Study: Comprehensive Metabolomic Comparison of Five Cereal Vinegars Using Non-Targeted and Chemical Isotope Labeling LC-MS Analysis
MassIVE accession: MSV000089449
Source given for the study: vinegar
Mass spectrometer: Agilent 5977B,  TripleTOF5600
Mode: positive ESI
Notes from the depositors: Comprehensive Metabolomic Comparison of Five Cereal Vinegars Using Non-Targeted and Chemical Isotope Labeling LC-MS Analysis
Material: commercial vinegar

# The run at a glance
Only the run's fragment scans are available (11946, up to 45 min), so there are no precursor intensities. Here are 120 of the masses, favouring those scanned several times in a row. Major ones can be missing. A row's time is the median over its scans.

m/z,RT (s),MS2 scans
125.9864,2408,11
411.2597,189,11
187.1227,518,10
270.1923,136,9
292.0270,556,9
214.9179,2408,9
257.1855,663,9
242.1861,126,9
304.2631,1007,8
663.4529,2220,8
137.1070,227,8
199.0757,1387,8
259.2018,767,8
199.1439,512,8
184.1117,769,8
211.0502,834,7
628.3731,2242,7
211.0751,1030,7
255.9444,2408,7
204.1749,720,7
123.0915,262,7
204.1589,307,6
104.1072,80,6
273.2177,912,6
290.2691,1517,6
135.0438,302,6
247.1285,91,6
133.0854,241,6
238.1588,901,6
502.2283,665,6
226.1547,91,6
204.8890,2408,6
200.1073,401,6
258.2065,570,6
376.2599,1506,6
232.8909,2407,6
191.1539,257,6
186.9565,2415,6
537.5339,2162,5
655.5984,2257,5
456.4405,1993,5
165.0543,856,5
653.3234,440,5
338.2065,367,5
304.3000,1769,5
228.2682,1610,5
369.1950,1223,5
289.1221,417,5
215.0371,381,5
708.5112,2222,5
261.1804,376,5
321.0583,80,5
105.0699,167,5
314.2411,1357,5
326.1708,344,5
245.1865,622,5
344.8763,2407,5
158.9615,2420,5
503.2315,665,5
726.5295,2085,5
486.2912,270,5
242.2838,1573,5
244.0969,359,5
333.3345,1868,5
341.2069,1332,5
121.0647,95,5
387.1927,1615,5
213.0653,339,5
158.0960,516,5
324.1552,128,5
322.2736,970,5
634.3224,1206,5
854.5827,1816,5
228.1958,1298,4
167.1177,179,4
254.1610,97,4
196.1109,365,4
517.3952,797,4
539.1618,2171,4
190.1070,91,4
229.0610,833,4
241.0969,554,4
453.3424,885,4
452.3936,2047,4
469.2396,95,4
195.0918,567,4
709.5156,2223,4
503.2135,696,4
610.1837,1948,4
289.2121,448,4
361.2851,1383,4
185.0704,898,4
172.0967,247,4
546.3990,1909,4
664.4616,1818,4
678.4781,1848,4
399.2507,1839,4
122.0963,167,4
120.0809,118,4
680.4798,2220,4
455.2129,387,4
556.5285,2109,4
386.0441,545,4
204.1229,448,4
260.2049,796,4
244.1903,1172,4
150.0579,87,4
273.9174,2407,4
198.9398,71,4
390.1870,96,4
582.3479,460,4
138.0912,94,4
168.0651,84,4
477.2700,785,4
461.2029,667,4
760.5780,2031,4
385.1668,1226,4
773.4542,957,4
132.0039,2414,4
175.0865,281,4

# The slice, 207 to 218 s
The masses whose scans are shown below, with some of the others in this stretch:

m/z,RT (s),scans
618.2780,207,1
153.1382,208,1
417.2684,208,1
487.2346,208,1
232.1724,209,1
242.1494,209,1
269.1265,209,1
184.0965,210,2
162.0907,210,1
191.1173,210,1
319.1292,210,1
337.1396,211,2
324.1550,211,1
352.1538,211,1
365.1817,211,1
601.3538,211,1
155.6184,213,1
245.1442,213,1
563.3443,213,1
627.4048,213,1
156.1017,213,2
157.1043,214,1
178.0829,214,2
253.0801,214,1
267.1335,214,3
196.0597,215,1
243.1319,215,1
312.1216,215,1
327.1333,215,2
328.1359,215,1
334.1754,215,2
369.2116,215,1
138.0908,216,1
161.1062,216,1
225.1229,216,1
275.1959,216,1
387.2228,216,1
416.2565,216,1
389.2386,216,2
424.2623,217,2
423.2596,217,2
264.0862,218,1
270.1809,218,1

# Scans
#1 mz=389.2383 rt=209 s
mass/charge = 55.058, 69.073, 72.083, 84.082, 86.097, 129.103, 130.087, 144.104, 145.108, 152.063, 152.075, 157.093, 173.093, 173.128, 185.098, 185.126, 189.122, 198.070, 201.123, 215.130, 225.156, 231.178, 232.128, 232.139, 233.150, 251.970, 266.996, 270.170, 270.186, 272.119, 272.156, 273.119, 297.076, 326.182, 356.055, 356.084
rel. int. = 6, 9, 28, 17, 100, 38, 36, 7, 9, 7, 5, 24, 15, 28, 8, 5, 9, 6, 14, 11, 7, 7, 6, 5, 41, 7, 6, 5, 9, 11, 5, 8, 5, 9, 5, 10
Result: Tentative composition C17H33N4O6+. This scan alone may not settle the call.
Candidates for C17H32N4O6 [M+H]+, with the chance of each: CCC(C)C(NC(=O)C(N)CO)C(=O)NC(C(=O)NC(C)C(=O)O)C(C)C: 0.11 | none of these: 0.89
Fragment ions: 86.097 C5H12N+ | 129.103 C6H13N2O+ | 130.087 C6H12NO2+ | 145.108 C5H13N4O+ | 173.093 C7H13N2O3+ | 173.128 C8H17N2O2+ | 201.123 C9H17N2O3+ | 215.130 C14H17NO+• | 225.156 C7H21N4O4+ | 232.128 C9H18N3O4+ | 233.150 C10H21N2O4+ | 270.170 C14H24NO4+ | 273.119 C10H17N4O5+

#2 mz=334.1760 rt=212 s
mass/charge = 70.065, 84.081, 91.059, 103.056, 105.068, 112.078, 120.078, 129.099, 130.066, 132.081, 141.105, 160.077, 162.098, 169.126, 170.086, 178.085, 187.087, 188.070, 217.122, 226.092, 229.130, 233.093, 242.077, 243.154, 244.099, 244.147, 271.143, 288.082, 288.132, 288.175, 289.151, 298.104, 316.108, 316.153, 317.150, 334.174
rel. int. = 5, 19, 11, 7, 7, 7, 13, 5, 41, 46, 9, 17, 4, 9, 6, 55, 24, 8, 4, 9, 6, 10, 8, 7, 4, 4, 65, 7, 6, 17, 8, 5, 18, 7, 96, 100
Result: The ion is C17H24N3O4+.
Fragment ions: 70.065 C4H8N+ | 84.081 C5H10N+ | 103.056 C8H7+ | 120.078 C3H10N3O2+ | 130.066 C9H8N+ | 132.081 C9H10N+ | 178.085 C10H12NO2+ | 187.087 C11H11N2O+ | 188.070 C11H10NO2+ | 217.122 C14H17O2+ | 233.093 C12H13N2O3+ | 244.099 C14H14NO3+ | 271.143 C16H19N2O2+ | 317.150 C17H21N2O4+ | 334.174 C17H24N3O4+ (precursor)

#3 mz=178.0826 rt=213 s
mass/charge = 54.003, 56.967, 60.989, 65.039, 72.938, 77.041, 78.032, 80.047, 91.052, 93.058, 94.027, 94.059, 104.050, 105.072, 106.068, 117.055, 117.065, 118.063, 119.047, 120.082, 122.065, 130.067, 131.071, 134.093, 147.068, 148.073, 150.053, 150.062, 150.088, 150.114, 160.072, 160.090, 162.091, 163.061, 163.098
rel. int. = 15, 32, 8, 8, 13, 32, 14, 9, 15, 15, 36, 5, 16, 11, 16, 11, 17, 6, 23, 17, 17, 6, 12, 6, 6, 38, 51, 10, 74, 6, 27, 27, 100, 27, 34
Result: Tentative composition C8H13NNaO2+. Another ion of the same compound would help confirm this.

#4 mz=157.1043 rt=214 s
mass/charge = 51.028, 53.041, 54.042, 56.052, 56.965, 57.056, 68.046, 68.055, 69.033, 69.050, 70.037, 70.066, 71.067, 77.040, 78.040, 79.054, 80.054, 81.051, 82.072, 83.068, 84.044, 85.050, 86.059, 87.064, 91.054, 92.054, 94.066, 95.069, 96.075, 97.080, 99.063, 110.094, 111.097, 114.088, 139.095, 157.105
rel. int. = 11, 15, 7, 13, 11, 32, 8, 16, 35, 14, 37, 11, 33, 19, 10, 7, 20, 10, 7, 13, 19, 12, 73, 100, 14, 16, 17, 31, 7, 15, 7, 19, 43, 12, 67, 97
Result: Tentative composition C8H14NO2+. The selected precursor is its M+1 isotope peak.

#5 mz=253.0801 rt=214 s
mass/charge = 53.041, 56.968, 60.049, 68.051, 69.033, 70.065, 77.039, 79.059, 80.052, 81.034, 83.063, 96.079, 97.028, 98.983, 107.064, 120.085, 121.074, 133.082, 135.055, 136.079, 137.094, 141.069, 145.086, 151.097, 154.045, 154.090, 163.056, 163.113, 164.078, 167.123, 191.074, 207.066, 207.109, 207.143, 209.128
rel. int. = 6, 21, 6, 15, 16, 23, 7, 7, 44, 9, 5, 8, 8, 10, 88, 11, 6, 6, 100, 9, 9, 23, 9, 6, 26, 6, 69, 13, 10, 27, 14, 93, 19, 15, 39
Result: Fragments with one fitting formula: 81.034 C5H5O+, 70.065 C4H8N+. Formula: undetermined. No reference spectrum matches.

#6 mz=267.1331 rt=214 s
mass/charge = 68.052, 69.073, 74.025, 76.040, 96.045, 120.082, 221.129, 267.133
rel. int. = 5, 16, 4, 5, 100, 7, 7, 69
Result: C13H19N2O4+; most likely C13H18N2O4 as [M+H]+. No structure assigned. Likely class: Carboxylic acids and derivatives.
Fragment ions: 74.025 C2H4NO2+ | 76.040 C2H6NO2+ | 96.045 C5H6NO+ | 221.129 C12H17N2O2+ | 267.133 C13H19N2O4+ (precursor)

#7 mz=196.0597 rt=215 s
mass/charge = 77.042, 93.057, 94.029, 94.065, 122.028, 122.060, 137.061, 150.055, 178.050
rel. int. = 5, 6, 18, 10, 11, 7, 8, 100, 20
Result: C9H10NO4+; most likely C9H9NO4 as [M+H]+. No structure assigned.
Fragment ions: 94.029 C5H4NO+ | 94.065 C6H8N+ | 122.060 C7H8NO+ | 137.061 C8H9O2+ | 150.055 C8H8NO2+ | 178.050 C9H8NO3+

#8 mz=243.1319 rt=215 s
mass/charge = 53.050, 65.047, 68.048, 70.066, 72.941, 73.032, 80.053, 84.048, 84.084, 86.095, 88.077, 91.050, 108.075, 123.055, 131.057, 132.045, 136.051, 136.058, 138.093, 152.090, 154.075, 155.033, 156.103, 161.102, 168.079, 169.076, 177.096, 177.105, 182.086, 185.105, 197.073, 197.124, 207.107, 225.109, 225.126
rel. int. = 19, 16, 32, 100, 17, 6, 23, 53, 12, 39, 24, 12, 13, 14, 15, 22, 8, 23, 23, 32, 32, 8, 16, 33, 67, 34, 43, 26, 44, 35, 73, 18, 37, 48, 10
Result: Fragments with one fitting formula: 88.077 C4H10NO+, 70.066 C4H8N+. Formula: undetermined. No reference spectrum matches.

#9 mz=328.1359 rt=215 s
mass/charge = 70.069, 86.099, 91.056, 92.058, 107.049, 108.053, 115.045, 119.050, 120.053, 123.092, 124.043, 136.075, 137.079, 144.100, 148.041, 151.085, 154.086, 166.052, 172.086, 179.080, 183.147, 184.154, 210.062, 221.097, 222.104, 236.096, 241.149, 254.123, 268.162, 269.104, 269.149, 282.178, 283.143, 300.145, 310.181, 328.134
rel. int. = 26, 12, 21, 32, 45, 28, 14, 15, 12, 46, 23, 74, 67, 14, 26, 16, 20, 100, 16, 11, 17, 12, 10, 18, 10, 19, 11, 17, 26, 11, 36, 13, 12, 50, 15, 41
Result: Tentative composition C18H19N2O4+. The selected precursor is its M+1 isotope peak.

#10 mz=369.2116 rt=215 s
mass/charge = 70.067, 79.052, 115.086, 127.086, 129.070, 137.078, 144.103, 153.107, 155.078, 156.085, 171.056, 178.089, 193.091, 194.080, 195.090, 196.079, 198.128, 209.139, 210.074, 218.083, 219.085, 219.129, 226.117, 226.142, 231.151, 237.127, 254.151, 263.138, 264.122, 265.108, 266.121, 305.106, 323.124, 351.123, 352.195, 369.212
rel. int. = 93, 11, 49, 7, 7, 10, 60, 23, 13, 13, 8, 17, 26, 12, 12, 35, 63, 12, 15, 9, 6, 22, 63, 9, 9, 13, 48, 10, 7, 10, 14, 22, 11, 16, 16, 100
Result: Fragments with one fitting formula: 129.070 C10H9+. Formula: undetermined. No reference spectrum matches.

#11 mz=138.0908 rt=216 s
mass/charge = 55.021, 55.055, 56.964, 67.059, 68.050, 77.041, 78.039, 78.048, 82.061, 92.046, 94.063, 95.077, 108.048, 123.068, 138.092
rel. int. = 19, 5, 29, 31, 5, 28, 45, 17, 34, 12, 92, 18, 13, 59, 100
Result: C8H12NO+; most likely C8H11NO as [M+H]+. No structure assigned. Much of the strong signal is not assigned to this ion.

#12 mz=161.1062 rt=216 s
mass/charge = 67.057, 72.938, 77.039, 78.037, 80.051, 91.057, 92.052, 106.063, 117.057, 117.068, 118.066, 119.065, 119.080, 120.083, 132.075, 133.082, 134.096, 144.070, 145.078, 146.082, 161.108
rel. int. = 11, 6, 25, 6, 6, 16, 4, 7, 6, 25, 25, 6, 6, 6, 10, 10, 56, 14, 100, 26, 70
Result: Tentative composition C10H13N2+. May be an in-source fragment.

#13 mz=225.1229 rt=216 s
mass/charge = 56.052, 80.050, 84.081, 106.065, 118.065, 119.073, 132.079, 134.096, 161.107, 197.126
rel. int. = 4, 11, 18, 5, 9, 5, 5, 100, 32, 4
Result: Tentative composition C11H17N2O3+.
Fragment ions: 80.050 C5H6N+ | 84.081 C5H10N+ | 106.065 C7H8N+ | 118.065 C8H8N+ | 134.096 C9H12N+

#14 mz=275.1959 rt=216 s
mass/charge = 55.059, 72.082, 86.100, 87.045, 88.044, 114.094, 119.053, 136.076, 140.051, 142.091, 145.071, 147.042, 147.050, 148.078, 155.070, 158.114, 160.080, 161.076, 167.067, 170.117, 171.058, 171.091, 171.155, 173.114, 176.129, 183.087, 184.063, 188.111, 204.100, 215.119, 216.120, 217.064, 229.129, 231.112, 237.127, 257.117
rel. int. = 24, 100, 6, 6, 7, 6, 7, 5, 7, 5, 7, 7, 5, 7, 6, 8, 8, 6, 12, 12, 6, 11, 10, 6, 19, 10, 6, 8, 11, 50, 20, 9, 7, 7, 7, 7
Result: Tentative composition C13H27N2O4+. Much of the strong signal is not assigned to this ion.

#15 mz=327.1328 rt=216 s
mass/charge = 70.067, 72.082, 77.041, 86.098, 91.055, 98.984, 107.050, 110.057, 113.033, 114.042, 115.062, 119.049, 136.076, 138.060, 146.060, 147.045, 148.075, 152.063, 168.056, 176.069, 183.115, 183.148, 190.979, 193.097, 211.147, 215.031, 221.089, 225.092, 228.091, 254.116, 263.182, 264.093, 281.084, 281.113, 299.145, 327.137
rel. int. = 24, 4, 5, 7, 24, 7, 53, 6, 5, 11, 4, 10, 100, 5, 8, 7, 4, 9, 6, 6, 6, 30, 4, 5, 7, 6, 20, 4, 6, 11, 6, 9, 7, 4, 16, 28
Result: [M+H]+ of C18H18N2O4; a weak lead is O=C1NC(Cc2ccc(O)cc2)C(=O)NC1Cc1ccc(O)cc1 or something close to it. Likely class: Carboxylic acids and derivatives.
Candidates for C18H18N2O4 [M+H]+, with the chance of each: O=C1NC(Cc2ccc(O)cc2)C(=O)NC1Cc1ccc(O)cc1: 0.42 | none of these: 0.58
Fragment ions: 72.082 C4H10N+ | 91.055 C7H7+ | 107.050 C7H7O+ | 119.049 C8H7O+ | 136.076 C8H10NO+ | 146.060 C9H8NO+ | 147.045 C9H7O2+ | 193.097 C10H13N2O2+ | 211.147 C16H19+ | 225.092 C15H13O2+ | 254.116 C16H16NO2+ | 327.137 C18H19N2O4+ (precursor)

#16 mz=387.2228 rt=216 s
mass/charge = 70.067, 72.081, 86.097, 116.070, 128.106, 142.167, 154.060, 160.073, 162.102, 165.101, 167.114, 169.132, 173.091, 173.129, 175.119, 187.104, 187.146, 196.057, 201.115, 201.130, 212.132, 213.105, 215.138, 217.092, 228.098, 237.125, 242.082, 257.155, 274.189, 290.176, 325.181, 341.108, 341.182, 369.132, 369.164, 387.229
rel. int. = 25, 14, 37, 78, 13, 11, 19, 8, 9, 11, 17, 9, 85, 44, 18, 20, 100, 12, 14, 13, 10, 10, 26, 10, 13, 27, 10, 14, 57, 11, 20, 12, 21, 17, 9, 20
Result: Tentative composition C17H31N4O6+.
Fragment ions: 72.081 C4H10N+ | 86.097 C5H12N+ | 116.070 C5H10NO2+ | 154.060 C6H8N3O2+ | 160.073 C5H10N3O3+ | 162.102 C9H12N3+ | 167.114 C4H15N4O3+ | 173.129 C8H17N2O2+ | 175.119 C6H15N4O2+ | 196.057 C4H10N3O6+ | 201.115 C11H13N4+ | 215.138 C10H19N2O3+ | 228.098 C9H14N3O4+ | 237.125 C12H17N2O3+ | 257.155 C15H19N3O+• | 290.176 C15H22N4O2+• | 341.182 C15H25N4O5+ | 387.229 C17H31N4O6+ (precursor)

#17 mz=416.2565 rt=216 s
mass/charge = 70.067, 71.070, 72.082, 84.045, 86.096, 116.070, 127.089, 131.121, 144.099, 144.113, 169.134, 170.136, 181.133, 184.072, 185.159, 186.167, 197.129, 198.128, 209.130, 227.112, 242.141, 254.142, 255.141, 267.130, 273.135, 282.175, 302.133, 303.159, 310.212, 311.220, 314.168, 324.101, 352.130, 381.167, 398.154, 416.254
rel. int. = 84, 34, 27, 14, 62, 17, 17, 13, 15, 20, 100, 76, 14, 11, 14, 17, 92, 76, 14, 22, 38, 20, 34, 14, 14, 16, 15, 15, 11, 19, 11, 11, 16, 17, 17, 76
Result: Fragments with one fitting formula: 86.096 C5H12N+, 84.045 C4H6NO+. Formula: undetermined. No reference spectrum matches.

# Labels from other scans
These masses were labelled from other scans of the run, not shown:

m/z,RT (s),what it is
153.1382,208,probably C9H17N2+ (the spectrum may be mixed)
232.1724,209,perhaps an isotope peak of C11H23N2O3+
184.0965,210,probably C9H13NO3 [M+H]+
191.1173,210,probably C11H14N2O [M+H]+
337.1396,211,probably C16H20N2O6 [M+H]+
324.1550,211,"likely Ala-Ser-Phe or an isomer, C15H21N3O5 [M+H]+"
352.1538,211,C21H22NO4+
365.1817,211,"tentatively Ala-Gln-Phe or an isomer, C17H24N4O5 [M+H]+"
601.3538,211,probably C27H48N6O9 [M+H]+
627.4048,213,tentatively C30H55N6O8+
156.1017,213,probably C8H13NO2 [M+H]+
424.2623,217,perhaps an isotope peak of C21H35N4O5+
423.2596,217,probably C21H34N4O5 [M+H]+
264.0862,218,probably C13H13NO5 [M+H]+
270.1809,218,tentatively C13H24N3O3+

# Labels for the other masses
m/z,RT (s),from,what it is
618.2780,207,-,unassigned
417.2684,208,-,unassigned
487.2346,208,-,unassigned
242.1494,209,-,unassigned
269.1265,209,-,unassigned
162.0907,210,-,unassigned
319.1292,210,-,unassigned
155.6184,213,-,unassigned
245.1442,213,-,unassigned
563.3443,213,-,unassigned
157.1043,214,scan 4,perhaps an isotope peak of C8H14NO2+
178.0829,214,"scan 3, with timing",probably [M+Na]+ of the molecule that gives 156.1017 (C8H13NO2)
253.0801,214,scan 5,unassigned
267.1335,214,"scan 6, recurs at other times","probably C13H18N2O4 [M+H]+ (perhaps background, or a peak's tail)"
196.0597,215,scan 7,probably C9H9NO4 [M+H]+
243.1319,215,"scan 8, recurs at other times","unassigned (perhaps background, or a peak's tail)"
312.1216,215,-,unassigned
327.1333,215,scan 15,"tentatively O=C1NC(Cc2ccc(O)cc2)C(=O)NC1Cc1ccc(O)cc1 or an isomer, C18H18N2O4 [M+H]+"
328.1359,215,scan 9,perhaps an isotope peak of C18H19N2O4+
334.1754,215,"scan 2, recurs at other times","C17H24N3O4+ (perhaps background, or a peak's tail)"
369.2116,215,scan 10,unassigned
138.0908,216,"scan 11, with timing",probably [M+H-H2O]+ of the molecule that gives 156.1017 (C8H13NO2)
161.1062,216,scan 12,tentatively C10H13N2+
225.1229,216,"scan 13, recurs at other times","tentatively C11H17N2O3+ (perhaps background, or a peak's tail)"
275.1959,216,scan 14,tentatively C13H27N2O4+ (the spectrum may be mixed)
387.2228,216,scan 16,tentatively C17H31N4O6+
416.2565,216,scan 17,unassigned
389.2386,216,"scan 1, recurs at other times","tentatively C17H33N4O6+ (perhaps background, or a peak's tail)"

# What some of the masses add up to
- At 213 s, 3 masses probably come from one molecule, C8H13NO2: 156.1017 [M+H]+, 178.0829 [M+Na]+ and 138.0908 [M+H-H2O]+.